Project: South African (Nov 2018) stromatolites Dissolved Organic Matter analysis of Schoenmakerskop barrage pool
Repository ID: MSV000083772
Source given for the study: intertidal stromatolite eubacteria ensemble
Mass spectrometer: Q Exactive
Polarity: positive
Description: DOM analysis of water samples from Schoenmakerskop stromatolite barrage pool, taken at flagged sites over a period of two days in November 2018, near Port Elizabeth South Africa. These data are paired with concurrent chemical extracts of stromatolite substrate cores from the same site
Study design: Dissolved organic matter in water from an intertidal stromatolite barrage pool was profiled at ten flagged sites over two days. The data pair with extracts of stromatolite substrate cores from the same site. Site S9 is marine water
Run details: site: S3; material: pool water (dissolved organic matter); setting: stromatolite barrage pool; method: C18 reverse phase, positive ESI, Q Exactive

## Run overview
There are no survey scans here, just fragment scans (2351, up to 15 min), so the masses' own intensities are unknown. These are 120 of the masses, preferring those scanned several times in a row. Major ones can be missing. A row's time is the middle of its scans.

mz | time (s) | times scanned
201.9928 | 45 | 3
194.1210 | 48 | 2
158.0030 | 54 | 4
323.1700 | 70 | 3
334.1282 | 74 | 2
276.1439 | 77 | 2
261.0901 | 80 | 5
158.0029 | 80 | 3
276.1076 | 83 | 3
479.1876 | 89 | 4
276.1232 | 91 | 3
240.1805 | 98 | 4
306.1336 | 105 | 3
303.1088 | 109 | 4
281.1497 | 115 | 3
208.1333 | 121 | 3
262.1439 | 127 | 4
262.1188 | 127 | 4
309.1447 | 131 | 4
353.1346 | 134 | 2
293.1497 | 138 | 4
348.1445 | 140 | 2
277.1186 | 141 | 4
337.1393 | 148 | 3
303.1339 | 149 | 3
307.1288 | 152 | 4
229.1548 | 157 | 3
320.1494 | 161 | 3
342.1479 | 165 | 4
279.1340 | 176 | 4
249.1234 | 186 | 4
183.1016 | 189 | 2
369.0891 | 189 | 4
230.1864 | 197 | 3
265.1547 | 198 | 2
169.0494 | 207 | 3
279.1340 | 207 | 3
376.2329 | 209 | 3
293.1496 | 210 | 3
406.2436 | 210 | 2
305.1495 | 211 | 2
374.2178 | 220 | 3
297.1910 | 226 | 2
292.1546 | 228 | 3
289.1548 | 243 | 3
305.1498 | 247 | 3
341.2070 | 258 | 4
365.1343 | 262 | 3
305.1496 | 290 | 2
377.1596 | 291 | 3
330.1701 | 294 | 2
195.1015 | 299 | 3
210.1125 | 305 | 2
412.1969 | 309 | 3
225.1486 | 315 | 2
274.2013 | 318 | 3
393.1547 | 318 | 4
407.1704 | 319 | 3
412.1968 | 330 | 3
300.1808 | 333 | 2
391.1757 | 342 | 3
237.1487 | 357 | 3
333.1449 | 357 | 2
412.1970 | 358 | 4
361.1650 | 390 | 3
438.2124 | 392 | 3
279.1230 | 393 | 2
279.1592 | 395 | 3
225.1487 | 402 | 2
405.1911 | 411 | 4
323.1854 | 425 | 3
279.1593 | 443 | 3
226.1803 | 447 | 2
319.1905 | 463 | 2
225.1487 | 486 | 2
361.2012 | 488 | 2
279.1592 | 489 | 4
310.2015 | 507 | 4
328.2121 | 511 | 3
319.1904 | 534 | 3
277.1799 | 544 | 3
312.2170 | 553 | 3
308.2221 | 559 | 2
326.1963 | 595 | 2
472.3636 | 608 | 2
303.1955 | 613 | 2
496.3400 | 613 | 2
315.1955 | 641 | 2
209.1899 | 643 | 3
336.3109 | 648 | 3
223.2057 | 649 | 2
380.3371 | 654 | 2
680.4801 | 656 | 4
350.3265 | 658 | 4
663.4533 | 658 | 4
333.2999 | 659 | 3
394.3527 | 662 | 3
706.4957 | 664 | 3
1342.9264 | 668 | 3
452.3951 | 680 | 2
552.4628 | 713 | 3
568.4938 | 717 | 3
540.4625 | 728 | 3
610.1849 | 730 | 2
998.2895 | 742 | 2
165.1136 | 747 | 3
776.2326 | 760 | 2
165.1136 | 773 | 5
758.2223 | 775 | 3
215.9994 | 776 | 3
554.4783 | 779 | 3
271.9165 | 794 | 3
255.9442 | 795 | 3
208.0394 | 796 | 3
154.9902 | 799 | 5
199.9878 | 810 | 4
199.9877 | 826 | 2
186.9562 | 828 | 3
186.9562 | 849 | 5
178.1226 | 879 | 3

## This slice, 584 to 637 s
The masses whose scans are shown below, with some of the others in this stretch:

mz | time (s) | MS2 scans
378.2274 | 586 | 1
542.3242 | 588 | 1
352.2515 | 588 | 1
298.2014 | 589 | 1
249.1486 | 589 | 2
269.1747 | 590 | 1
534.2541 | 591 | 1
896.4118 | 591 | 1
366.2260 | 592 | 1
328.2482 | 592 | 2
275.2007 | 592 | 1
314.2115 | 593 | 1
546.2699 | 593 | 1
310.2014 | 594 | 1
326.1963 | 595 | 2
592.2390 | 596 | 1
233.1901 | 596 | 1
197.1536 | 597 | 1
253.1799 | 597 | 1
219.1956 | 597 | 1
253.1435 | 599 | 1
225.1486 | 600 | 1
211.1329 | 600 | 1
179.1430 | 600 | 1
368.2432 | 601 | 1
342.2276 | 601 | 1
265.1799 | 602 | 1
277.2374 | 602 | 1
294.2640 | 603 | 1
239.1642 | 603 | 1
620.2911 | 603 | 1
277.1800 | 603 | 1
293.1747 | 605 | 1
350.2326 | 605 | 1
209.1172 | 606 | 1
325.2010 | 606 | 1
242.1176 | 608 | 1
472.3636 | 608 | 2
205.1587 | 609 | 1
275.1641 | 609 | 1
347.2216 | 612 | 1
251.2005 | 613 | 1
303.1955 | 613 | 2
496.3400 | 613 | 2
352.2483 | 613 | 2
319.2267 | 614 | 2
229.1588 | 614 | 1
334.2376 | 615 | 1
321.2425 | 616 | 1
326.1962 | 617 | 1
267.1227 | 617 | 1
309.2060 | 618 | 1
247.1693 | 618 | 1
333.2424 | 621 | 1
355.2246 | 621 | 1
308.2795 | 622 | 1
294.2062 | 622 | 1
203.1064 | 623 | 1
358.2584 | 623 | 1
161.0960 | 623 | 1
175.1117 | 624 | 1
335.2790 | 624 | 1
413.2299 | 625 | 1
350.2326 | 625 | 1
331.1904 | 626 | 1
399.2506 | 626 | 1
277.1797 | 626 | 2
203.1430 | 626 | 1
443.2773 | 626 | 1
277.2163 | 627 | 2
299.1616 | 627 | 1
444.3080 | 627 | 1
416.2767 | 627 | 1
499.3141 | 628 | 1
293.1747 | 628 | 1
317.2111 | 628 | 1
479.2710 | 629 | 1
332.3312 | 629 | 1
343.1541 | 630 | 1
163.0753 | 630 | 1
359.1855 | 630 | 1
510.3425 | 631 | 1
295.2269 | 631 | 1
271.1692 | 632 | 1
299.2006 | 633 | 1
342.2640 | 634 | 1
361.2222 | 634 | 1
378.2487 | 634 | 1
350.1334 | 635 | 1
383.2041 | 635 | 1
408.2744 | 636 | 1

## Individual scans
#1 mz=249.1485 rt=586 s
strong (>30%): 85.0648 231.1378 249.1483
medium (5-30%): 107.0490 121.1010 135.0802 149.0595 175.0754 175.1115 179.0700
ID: Ion C15H21O3+, likely [M+H]+ of C15H20O3; structure open.
Annotated peaks: 85.0648 C5H9O+; 107.0490 C7H7O+; 135.0802 C9H11O+; 149.0595 C9H9O2+; 175.0754 C11H11O2+ (C4H10O lost); 175.1115 C12H15O+ (C3H6O2 lost); 179.0700 C10H11O3+ (C5H10 lost); 231.1378 C15H19O2+ (H2O lost); 249.1483 precursor

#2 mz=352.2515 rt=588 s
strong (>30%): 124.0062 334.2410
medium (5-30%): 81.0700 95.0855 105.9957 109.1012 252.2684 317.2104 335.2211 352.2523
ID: Ion C17H38NO4S+, likely [M+H]+ of C17H37NO4S; structure open.
Annotated peaks: 81.0700 C6H9+; 95.0855 C7H11+; 105.9957 C2H4NO2S+; 109.1012 C8H13+; 124.0062 C2H6NO3S+; 252.2684 C17H34N+; 334.2410 C17H36NO3S+ (H2O lost); 352.2523 precursor

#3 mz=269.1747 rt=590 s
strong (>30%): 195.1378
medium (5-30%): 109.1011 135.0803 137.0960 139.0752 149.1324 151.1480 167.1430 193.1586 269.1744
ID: Ion C15H25O4+, likely [M+H]+ of C15H24O4; structure open.
Annotated peaks: 109.1011 C8H13+; 135.0803 C9H11O+; 137.0960 C9H13O+; 139.0752 C8H11O2+; 149.1324 C11H17+; 151.1480 C11H19+; 167.1430 C11H19O+; 193.1586 C13H21O+ (C2H4O3 lost); 195.1378 C12H19O2+ (C3H6O2 lost); 269.1744 precursor

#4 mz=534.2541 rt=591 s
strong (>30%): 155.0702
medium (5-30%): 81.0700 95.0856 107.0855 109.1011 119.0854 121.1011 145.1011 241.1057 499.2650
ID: Ion C24H40NO12+, likely [M+NH4]+ of C24H36O12; structure open.
Structure candidates for C24H36O12 [M+NH4]+, most likely first: CC1CC(=O)OC(C)CC(=O)OC(C)CC(=O)OC(C)CC(=O)OC(C)CC(=O)OC(C)CC(=O)O1, p=0.37; none of these, p=0.63
Annotated peaks: 81.0700 C6H9+; 95.0856 C7H11+; 107.0855 C8H11+; 109.1011 C8H13+; 119.0854 C9H11+; 145.1011 C11H13+; 155.0702 C8H11O3+

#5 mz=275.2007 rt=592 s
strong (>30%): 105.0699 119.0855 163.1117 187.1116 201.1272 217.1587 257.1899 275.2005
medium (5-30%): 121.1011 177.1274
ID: Composition C18H27O2+; not identified further.
Annotated peaks: 105.0699 C8H9+; 119.0855 C9H11+; 163.1117 C11H15O+; 177.1274 C12H17O+ (C6H10O lost); 187.1116 C13H15O+ (C5H12O lost); 201.1272 C14H17O+ (C4H10O lost); 217.1587 C15H21O+ (C3H6O lost); 257.1899 C18H25O+ (H2O lost); 275.2005 precursor

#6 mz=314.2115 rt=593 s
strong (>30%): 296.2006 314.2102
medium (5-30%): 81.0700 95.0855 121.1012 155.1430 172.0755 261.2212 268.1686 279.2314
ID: Composition C20H28NO2+; not identified further.
Annotated peaks: 81.0700 C6H9+; 95.0855 C7H11+; 155.1430 C10H19O+; 172.0755 C11H10NO+; 268.1686 C18H22NO+ (C2H6O lost); 296.2006 C20H26NO+ (H2O lost); 314.2102 precursor

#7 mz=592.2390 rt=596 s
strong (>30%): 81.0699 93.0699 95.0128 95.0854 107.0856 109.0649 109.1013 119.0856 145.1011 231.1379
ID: Ion C29H38NO12+, likely [M+NH4]+ of C29H34O12; structure open.
Annotated peaks: 81.0699 C6H9+; 93.0699 C7H9+; 95.0128 C5H3O2+; 95.0854 C7H11+; 107.0856 C8H11+; 109.0649 C7H9O+; 109.1013 C8H13+; 119.0856 C9H11+; 145.1011 C11H13+; 231.1379 C15H19O2+

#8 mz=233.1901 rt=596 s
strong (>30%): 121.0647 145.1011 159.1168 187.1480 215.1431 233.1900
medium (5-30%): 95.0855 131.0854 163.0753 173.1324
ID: Composition C16H25O+; not identified further.
Annotated peaks: 95.0855 C7H11+; 121.0647 C8H9O+; 131.0854 C10H11+; 145.1011 C11H13+ (C5H12O lost); 159.1168 C12H15+ (C4H10O lost); 173.1324 C13H17+ (C3H8O lost); 187.1480 C14H19+ (C2H6O lost); 233.1900 precursor

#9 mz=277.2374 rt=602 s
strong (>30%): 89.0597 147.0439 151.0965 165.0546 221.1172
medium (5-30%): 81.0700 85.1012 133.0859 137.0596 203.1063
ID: [M+H]+ of C15H32O4; a weak lead is 2-[2-(2-nonoxyethoxy)ethoxy]ethanol, CCCCCCCCCOCCOCCOCCO or something close to it.

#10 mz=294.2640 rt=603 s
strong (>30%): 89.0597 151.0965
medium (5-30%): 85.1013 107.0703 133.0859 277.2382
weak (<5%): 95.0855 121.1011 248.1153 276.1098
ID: Appears at about the same time as scan 9, and the two masses fit one molecule, C15H32O4, as [M+H]+ there and [M+NH4]+ here. That would make the ion C15H36NO4+.
Structure candidates for C15H32O4 [M+NH4]+, most likely first: 2-[2-(2-nonoxyethoxy)ethoxy]ethanol, CCCCCCCCCOCCOCCOCCO, p=0.45; 2-[2-[2-(7-methyloctoxy)ethoxy]ethoxy]ethanol, CC(C)CCCCCCOCCOCCOCCO, p=0.04; none of these, p=0.51
Annotated peaks: 85.1013 C6H13+; 107.0703 C4H11O3+; 151.0965 C6H15O4+; 277.2382 C15H33O4+ (NH3 lost)

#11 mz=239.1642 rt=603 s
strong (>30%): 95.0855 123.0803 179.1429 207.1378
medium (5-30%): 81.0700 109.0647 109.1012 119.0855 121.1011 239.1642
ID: Level 3: related to the [M+H]+ ion of Methyl jasmonate, CCC=CCC1C(=O)CCC1CC(=O)OC, with +CH2 (+14.0157 Da). Ion C14H23O3+, neutral C14H22O3. The scaffold is a hypothesis.
Annotated peaks: 81.0700 C6H9+; 95.0855 C7H11+; 109.0647 C7H9O+; 109.1012 C8H13+; 119.0855 C9H11+; 179.1429 C12H19O+ (C2H4O2 lost); 207.1378 C13H19O2+ (CH4O lost); 239.1642 precursor

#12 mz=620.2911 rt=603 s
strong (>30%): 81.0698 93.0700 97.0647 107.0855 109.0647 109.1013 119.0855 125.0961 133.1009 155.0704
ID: Ion formula probably C28H46NO14+.
Annotated peaks: 81.0698 C6H9+; 93.0700 C7H9+; 97.0647 C6H9O+; 107.0855 C8H11+; 109.0647 C7H9O+; 109.1013 C8H13+; 119.0855 C9H11+; 125.0961 C8H13O+; 155.0704 C8H11O3+

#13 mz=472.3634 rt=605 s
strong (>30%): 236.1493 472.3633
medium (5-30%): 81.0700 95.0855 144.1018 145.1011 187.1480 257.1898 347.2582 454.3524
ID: Lipid: LDGTS 16:1 (C26H49NO6, [M+H]+).
Annotated peaks: 81.0700 C6H9+; 95.0855 C7H11+; 144.1018 C7H14NO2+; 145.1011 C11H13+; 187.1480 C14H19+; 236.1493 C10H22NO5+; 257.1898 C18H25O+; 454.3524 C26H48NO5+ (H2O lost); 472.3633 precursor

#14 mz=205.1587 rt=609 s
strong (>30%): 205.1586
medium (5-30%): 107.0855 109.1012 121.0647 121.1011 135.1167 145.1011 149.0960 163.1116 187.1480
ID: Composition C14H21O+; not identified further.
Annotated peaks: 107.0855 C8H11+ (C6H10O lost); 109.1012 C8H13+ (C6H8O lost); 121.0647 C8H9O+ (C6H12 lost); 135.1167 C10H15+ (C4H6O lost); 145.1011 C11H13+ (C3H8O lost); 149.0960 C10H13O+ (C4H8 lost); 163.1116 C11H15O+ (C3H6 lost); 187.1480 C14H19+ (H2O lost); 205.1586 precursor

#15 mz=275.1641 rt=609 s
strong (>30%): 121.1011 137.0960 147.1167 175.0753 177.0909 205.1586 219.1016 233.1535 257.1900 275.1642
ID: Composition C17H23O3+; not identified further.
Annotated peaks: 137.0960 C9H13O+; 147.1167 C11H15+; 175.0753 C11H11O2+; 177.0909 C11H13O2+ (C6H10O lost); 205.1586 C14H21O+ (C3H2O2 lost); 219.1016 C13H15O3+ (C4H8 lost); 233.1535 C15H21O2+ (C2H2O lost); 275.1642 precursor

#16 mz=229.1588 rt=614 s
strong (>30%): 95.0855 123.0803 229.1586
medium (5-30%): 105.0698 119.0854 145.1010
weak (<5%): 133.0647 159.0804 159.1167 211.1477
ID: Composition C16H21O+; not identified further.
Annotated peaks: 95.0855 C7H11+; 105.0698 C8H9+; 119.0854 C9H11+; 133.0647 C9H9O+ (C7H12 lost); 145.1010 C11H13+ (C5H8O lost); 159.0804 C11H11O+ (C5H10 lost); 159.1167 C12H15+ (C4H6O lost); 211.1477 C16H19+ (H2O lost); 229.1586 precursor

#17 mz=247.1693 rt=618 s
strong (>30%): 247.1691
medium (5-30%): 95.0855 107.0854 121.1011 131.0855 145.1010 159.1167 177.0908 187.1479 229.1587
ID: Composition C16H23O2+; not identified further.
Annotated peaks: 95.0855 C7H11+; 107.0854 C8H11+; 131.0855 C10H11+; 145.1010 C11H13+; 159.1167 C12H15+ (C4H8O2 lost); 177.0908 C11H13O2+ (C5H10 lost); 187.1479 C14H19+ (C2H4O2 lost); 229.1587 C16H21O+ (H2O lost); 247.1691 precursor

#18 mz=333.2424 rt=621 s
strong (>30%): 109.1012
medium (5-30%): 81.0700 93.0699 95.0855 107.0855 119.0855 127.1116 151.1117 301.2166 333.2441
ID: Composition C21H33O3+; not identified further.
Annotated peaks: 81.0700 C6H9+; 93.0699 C7H9+; 95.0855 C7H11+; 107.0855 C8H11+; 109.1012 C8H13+; 119.0855 C9H11+; 127.1116 C8H15O+; 151.1117 C10H15O+; 301.2166 C20H29O2+ (CH4O lost); 333.2441 precursor

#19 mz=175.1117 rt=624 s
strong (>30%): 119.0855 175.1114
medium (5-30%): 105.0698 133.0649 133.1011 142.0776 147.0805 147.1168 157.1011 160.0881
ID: Composition C12H15O+; not identified further.
Annotated peaks: 105.0698 C8H9+ (C4H6O lost); 119.0855 C9H11+ (C3H4O lost); 133.0649 C9H9O+ (C3H6 lost); 142.0776 C11H10+•; 147.0805 C10H11O+ (C2H4 lost); 147.1168 C11H15+ (CO lost); 157.1011 C12H13+ (H2O lost); 160.0881 C11H12O+•; 175.1114 precursor

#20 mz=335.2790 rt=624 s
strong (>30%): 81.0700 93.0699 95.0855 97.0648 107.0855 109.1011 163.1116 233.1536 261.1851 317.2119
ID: Ion C18H39O5+, likely [M+H]+ of C18H38O5; structure open. Likely class: Organooxygen compounds. This scan alone may not settle the call.
Annotated peaks: 81.0700 C6H9+; 93.0699 C7H9+; 95.0855 C7H11+; 97.0648 C6H9O+; 107.0855 C8H11+; 109.1011 C8H13+; 163.1116 C11H15O+

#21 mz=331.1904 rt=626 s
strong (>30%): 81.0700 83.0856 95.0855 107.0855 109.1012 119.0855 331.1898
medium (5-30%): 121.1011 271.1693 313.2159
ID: Composition C20H27O4+; not identified further. This scan alone may not settle the call.
Annotated peaks: 81.0700 C6H9+; 83.0856 C6H11+; 95.0855 C7H11+; 107.0855 C8H11+; 109.1012 C8H13+; 119.0855 C9H11+; 271.1693 C18H23O2+ (C2H4O2 lost); 331.1898 precursor

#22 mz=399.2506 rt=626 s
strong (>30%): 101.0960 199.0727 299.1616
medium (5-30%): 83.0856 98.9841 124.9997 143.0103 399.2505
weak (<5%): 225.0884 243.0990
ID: Neutral formula C18H39O7P ([M+H]+); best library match Tri(butoxyethyl)phosphate, SMILES CCCCOCCOP(=O)(OCCOCCCC)OCCOCCCC.
Annotated peaks: 83.0856 C6H11+; 98.9841 H4O4P+; 101.0960 C6H13O+ (*CCOCCCC); 124.9997 C2H6O4P+; 143.0103 C2H8O5P+; 199.0727 C6H16O5P+; 225.0884 C8H18O5P+; 243.0990 C8H20O6P+; 299.1616 C12H28O6P+ (*OP(=O)(OCCOCCCC)OCCOCCCC); 399.2505 precursor

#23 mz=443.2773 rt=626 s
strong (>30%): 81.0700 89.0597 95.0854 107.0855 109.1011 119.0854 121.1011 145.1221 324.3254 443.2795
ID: Ion formula probably C20H44O8P+.
Annotated peaks: 81.0700 C6H9+; 89.0597 C4H9O2+; 95.0854 C7H11+; 107.0855 C8H11+; 109.1011 C8H13+; 119.0854 C9H11+; 145.1221 C8H17O2+; 443.2795 precursor

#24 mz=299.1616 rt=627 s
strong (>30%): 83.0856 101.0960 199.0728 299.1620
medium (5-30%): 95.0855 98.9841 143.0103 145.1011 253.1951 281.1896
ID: [M+H]+ of C12H27O6P; probably Bis(2-butoxyethyl) hydrogen phosphate, CCCCOCCOP(=O)(O)OCCOCCCC or a near isomer.
Structure candidates for C12H27O6P [M+H]+, most likely first: Bis(2-butoxyethyl) hydrogen phosphate, CCCCOCCOP(=O)(O)OCCOCCCC, p=0.31; none of these, p=0.69
Annotated peaks: 83.0856 C6H11+; 95.0855 C7H11+; 98.9841 H4O4P+; 101.0960 C6H13O+; 143.0103 C2H8O5P+; 145.1011 C11H13+; 199.0728 C6H16O5P+; 299.1620 precursor

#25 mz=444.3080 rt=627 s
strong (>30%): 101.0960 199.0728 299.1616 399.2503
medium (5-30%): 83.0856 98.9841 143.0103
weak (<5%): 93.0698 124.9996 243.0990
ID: Ion C20H47NO7P+, likely [M+NH4]+ of C20H43O7P; structure open.
Structure candidates for C20H43O7P [M+NH4]+, most likely first: CCCCCCOCCOP(=O)(OCCOCCCC)OCCOCCCC (in silico), p=0.10; none of these, p=0.90
Annotated peaks: 83.0856 C6H11+; 98.9841 H4O4P+; 101.0960 C6H13O+; 143.0103 C2H8O5P+; 199.0728 C6H16O5P+; 299.1616 C12H28O6P+; 399.2503 C18H40O7P+ (C2H7N lost)

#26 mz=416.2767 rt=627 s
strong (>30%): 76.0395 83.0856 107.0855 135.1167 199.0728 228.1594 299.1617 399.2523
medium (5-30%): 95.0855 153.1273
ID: Comes out with scan 22, and the two masses fit one molecule, C18H39O7P, as [M+H]+ there and [M+NH4]+ here. From this scan alone: Ranked ion formulas (unconfirmed): C18H43NO7P+, score 0.69; C23H39NNaO4+, score 0.08. Under C18H43NO7P+: assigned ions: 299.1617 C12H28O6P+, 228.1594 C12H22NO3+, 199.0728 C6H16O5P+, 153.1273 C10H17O+, 135.1167 C10H15+, 107.0855 C8H11+, 95.0855 C7H11+, 83.0856 C6H11+, 76.0395 C2H6NO2+. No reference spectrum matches.

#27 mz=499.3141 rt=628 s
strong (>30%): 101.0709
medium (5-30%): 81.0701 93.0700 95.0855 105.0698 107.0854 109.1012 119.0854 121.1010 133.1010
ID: Fragments with one fitting formula: 119.0854 C9H11+, 109.1012 C8H13+, 107.0854 C8H11+, 105.0698 C8H9+, 101.0709 C4H9N2O+, 95.0855 C7H11+, 93.0700 C7H9+, 81.0701 C6H9+. Ranked ion formulas (unconfirmed): C22H48N2O8P+, score 0.17; C27H44N2NaO5+, score 0.12. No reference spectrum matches.

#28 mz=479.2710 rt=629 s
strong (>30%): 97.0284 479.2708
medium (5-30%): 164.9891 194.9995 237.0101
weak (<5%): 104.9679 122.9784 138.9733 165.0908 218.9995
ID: Fragments with one fitting formula: 97.0284 C5H5O2+. Ranked ion formulas (unconfirmed): C20H39N4O9+, score 0.34. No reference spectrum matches.

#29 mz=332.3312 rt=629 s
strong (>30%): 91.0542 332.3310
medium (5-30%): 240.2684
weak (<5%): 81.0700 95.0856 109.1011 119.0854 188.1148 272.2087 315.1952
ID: Composition C23H42N+; not identified further. Likely class: Benzene and substituted derivatives.
Annotated peaks: 91.0542 C7H7+; 240.2684 C16H34N+ (C7H8 lost); 332.3310 precursor

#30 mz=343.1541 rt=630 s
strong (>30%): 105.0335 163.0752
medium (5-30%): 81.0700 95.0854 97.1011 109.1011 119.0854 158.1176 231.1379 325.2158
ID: [M+H]+ of C20H22O5; probably Di(propylene glycol) dibenzoate, CC(COCC(C)OC(=O)c1ccccc1)OC(=O)c1ccccc1 or a near isomer. This scan alone may not settle the call.
Structure candidates for C20H22O5 [M+H]+, most likely first: Di(propylene glycol) dibenzoate, CC(COCC(C)OC(=O)c1ccccc1)OC(=O)c1ccccc1, p=0.13; 2-(2-benzoyloxypropoxy)propyl benzoate, CC(COC(=O)c1ccccc1)OCC(C)OC(=O)c1ccccc1, p=0.03; 1-(1-benzoyloxypropoxy)propyl benzoate, CCC(OC(=O)c1ccccc1)OC(CC)OC(=O)c1ccccc1, p=0.03; none of these, p=0.81
Annotated peaks: 81.0700 C6H9+; 95.0854 C7H11+; 97.1011 C7H13+; 105.0335 C7H5O+; 109.1011 C8H13+; 119.0854 C9H11+; 163.0752 C10H11O2+; 231.1379 C15H19O2+

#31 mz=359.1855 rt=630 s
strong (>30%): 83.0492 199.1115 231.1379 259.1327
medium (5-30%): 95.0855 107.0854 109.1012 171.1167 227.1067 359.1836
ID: Composition C21H27O5+; not identified further.
Annotated peaks: 83.0492 C5H7O+; 95.0855 C7H11+; 107.0854 C8H11+; 109.1012 C8H13+; 171.1167 C13H15+; 199.1115 C14H15O+; 227.1067 C15H15O2+; 231.1379 C15H19O2+; 259.1327 C16H19O3+; 359.1836 precursor

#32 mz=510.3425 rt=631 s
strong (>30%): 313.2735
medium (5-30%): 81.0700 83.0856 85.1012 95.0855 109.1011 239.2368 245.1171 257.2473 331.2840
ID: Ion formula probably C28H48NO7+. This spectrum alone may not be enough to confirm it.
Annotated peaks: 81.0700 C6H9+; 83.0856 C6H11+; 85.1012 C6H13+; 95.0855 C7H11+; 109.1011 C8H13+; 239.2368 C16H31O+; 245.1171 C15H17O3+; 257.2473 C16H33O2+; 313.2735 C19H37O3+; 331.2840 C19H39O4+

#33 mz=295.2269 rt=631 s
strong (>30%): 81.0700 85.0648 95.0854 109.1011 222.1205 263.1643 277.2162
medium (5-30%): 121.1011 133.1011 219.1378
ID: Composition C18H31O3+; not identified further.
Annotated peaks: 81.0700 C6H9+; 85.0648 C5H9O+; 95.0854 C7H11+; 109.1011 C8H13+; 277.2162 C18H29O2+ (H2O lost)

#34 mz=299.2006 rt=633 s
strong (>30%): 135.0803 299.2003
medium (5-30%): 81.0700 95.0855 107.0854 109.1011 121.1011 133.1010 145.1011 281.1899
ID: Composition C20H27O2+; not identified further.
Annotated peaks: 81.0700 C6H9+; 95.0855 C7H11+; 107.0854 C8H11+; 109.1011 C8H13+; 135.0803 C9H11O+; 145.1011 C11H13+; 281.1899 C20H25O+ (H2O lost); 299.2003 precursor

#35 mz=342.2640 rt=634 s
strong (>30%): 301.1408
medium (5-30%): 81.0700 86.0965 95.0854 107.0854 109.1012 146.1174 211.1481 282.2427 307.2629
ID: Ion formula probably C19H36NO4+. Much of the strong signal is not assigned to this ion.

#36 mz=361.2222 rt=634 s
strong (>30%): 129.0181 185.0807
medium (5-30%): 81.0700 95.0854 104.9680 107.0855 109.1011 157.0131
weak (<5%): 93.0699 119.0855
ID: Tributyl citrate, CCCCOC(=O)CC(O)(CC(=O)OCCCC)C(=O)OCCCC or a close isomer (C18H32O7, [M+H]+).
Structure candidates for C18H32O7 [M+H]+, most likely first: Tributyl citrate, CCCCOC(=O)CC(O)(CC(=O)OCCCC)C(=O)OCCCC, p=0.28; tris(2-methylpropyl) 2-hydroxypropane-1,2,3-tricarboxylate, CC(C)COC(=O)CC(O)(CC(=O)OCC(C)C)C(=O)OCC(C)C, p=0.04; none of these, p=0.68
Annotated peaks: 81.0700 C6H9+; 93.0699 C7H9+; 95.0854 C7H11+; 107.0855 C8H11+; 109.1011 C8H13+; 119.0855 C9H11+; 129.0181 C5H5O4+; 157.0131 C6H5O5+; 185.0807 C9H13O4+

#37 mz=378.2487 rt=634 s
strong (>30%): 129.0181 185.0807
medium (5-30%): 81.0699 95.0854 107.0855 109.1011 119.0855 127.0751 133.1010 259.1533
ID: Elutes with scan 36, and the two masses fit one molecule, C18H32O7, as [M+H]+ there and [M+NH4]+ here. Tentatively Tributyl citrate, CCCCOC(=O)CC(O)(CC(=O)OCCCC)C(=O)OCCCC (C18H32O7, [M+NH4]+). This scan alone may not settle the call.
Structure candidates for C18H32O7 [M+NH4]+, most likely first: Tributyl citrate, CCCCOC(=O)CC(O)(CC(=O)OCCCC)C(=O)OCCCC, p=0.57; tris(2-methylpropyl) 2-hydroxypropane-1,2,3-tricarboxylate, CC(C)COC(=O)CC(O)(CC(=O)OCC(C)C)C(=O)OCC(C)C, p=0.05; none of these, p=0.38
Annotated peaks: 81.0699 C6H9+; 95.0854 C7H11+; 107.0855 C8H11+; 109.1011 C8H13+; 119.0855 C9H11+; 127.0751 C7H11O2+; 129.0181 C5H5O4+; 185.0807 C9H13O4+; 259.1533 C13H23O5+

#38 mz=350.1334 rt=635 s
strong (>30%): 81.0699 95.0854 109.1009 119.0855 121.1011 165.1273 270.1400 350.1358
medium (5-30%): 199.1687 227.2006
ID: Fragments with one fitting formula: 165.1273 C11H17O+, 119.0855 C9H11+, 109.1009 C8H13+, 95.0854 C7H11+, 81.0699 C6H9+. Formula: undetermined. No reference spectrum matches.

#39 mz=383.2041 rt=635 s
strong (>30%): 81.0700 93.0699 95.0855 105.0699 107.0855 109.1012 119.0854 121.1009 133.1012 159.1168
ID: Appears at about the same time as scan 36, and together they fit one molecule, C18H32O7, as [M+H]+ there and [M+Na]+ here. The ion is then C18H32NaO7+.
Annotated peaks: 81.0700 C6H9+; 93.0699 C7H9+; 95.0855 C7H11+; 105.0699 C8H9+; 107.0855 C8H11+; 109.1012 C8H13+; 119.0854 C9H11+; 159.1168 C12H15+

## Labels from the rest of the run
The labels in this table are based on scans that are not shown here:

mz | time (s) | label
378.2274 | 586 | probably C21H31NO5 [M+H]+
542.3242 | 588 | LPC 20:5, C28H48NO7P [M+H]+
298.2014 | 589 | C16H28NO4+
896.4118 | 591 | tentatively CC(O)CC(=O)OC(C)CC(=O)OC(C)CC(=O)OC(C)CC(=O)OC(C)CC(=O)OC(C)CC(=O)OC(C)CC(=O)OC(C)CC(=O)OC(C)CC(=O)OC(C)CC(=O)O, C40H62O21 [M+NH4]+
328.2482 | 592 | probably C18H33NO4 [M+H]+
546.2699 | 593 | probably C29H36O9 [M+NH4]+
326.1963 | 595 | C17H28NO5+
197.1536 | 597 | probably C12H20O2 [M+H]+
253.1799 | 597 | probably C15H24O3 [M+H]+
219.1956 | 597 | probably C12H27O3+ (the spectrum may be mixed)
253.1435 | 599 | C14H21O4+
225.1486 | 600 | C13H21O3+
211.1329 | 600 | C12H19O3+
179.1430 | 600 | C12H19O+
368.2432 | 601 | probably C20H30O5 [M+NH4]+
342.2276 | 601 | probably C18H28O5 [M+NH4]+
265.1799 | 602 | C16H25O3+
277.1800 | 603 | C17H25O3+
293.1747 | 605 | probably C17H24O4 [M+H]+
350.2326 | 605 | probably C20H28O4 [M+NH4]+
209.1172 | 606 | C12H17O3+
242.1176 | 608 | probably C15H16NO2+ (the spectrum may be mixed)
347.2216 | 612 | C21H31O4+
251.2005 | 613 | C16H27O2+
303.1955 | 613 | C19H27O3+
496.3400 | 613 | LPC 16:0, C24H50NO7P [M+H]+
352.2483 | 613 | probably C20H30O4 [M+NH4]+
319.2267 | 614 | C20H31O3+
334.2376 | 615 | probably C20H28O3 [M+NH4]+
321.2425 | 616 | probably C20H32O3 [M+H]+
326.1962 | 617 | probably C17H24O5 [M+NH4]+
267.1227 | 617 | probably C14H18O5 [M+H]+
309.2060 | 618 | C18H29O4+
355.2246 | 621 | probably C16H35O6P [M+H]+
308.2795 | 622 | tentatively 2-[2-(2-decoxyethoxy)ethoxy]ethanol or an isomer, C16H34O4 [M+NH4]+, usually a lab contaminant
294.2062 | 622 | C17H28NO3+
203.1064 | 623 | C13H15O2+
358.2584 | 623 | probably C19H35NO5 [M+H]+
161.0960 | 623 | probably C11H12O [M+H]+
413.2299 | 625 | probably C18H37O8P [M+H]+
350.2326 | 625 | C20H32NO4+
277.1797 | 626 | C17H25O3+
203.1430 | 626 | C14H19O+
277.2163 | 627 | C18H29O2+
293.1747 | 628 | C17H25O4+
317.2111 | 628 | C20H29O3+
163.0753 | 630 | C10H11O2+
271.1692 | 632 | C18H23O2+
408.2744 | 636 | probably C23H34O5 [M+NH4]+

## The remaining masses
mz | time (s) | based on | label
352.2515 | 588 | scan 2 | probably C17H37NO4S [M+H]+
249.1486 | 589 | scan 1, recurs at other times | probably C15H20O3 [M+H]+ (perhaps background, or a peak's tail)
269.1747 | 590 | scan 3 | probably C15H24O4 [M+H]+
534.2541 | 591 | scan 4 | probably C24H36O12 [M+NH4]+
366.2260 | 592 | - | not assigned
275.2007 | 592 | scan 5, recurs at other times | C18H27O2+ (perhaps background, or a peak's tail)
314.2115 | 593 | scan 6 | C20H28NO2+
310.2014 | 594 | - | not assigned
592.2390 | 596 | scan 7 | probably C29H34O12 [M+NH4]+
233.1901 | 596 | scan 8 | C16H25O+
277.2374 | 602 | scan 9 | tentatively 2-[2-(2-nonoxyethoxy)ethoxy]ethanol or an isomer, C15H32O4 [M+H]+, usually a lab contaminant
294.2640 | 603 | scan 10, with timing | probably [M+NH4]+ of the molecule that gives 277.2374 (tentatively 2-[2-(2-nonoxyethoxy)ethoxy]ethanol or an isomer), usually a lab contaminant
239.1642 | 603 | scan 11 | probably C14H22O3 [M+H]+
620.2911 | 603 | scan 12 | tentatively C28H46NO14+
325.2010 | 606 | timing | probably [M+H]+ of the molecule that gives 342.2276 (C18H28O5)
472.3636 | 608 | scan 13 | LDGTS 16:1, C26H49NO6 [M+H]+
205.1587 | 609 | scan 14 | C14H21O+
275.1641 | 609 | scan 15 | C17H23O3+
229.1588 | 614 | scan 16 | C16H21O+
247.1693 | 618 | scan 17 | C16H23O2+
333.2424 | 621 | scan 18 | C21H33O3+
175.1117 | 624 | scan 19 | C12H15O+
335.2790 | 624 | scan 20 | probably C18H38O5 [M+H]+
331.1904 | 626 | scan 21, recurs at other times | probably C20H27O4+ (perhaps background, or a peak's tail)
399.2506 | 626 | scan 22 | putatively Tri(butoxyethyl)phosphate, C18H39O7P [M+H]+, usually a lab contaminant
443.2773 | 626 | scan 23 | tentatively C20H44O8P+
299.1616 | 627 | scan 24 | likely Bis(2-butoxyethyl) hydrogen phosphate or an isomer, C12H27O6P [M+H]+, usually a lab contaminant
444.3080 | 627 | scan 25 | probably C20H43O7P [M+NH4]+
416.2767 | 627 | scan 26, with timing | probably [M+NH4]+ of the molecule that gives 399.2506 (putatively Tri(butoxyethyl)phosphate), usually a lab contaminant
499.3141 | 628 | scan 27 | not assigned
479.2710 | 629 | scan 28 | not assigned
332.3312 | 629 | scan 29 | C23H42N+
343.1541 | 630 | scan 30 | likely Di(propylene glycol) dibenzoate or an isomer, C20H22O5 [M+H]+, usually a lab contaminant
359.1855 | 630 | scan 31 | C21H27O5+
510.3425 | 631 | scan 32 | tentatively C28H48NO7+
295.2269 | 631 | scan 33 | C18H31O3+
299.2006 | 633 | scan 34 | C20H27O2+
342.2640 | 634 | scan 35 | tentatively C19H36NO4+ (the spectrum may be mixed)
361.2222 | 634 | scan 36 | Tributyl citrate or an isomer, C18H32O7 [M+H]+, usually a lab contaminant
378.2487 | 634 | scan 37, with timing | probably [M+NH4]+ of the molecule that gives 361.2222 (Tributyl citrate or an isomer), usually a lab contaminant
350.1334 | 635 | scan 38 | not assigned
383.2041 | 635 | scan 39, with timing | probably [M+Na]+ of the molecule that gives 361.2222 (Tributyl citrate or an isomer), usually a lab contaminant

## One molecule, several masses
- At 601 s, 2 masses probably come from one molecule, C18H28O5: 342.2276 [M+NH4]+ and 325.2010 [M+H]+.
- At 602 s, 2 masses probably come from one molecule, tentatively 2-[2-(2-nonoxyethoxy)ethoxy]ethanol or an isomer (C15H32O4), usually a lab contaminant: 277.2374 [M+H]+ and 294.2640 [M+NH4]+.
- At 626 s, 2 masses probably come from one molecule, putatively Tri(butoxyethyl)phosphate (C18H39O7P), usually a lab contaminant: 399.2506 [M+H]+ and 416.2767 [M+NH4]+.
- At 634 s, 3 masses probably come from one molecule, Tributyl citrate or an isomer (C18H32O7), usually a lab contaminant: 361.2222 [M+H]+, 383.2041 [M+Na]+ and 378.2487 [M+NH4]+.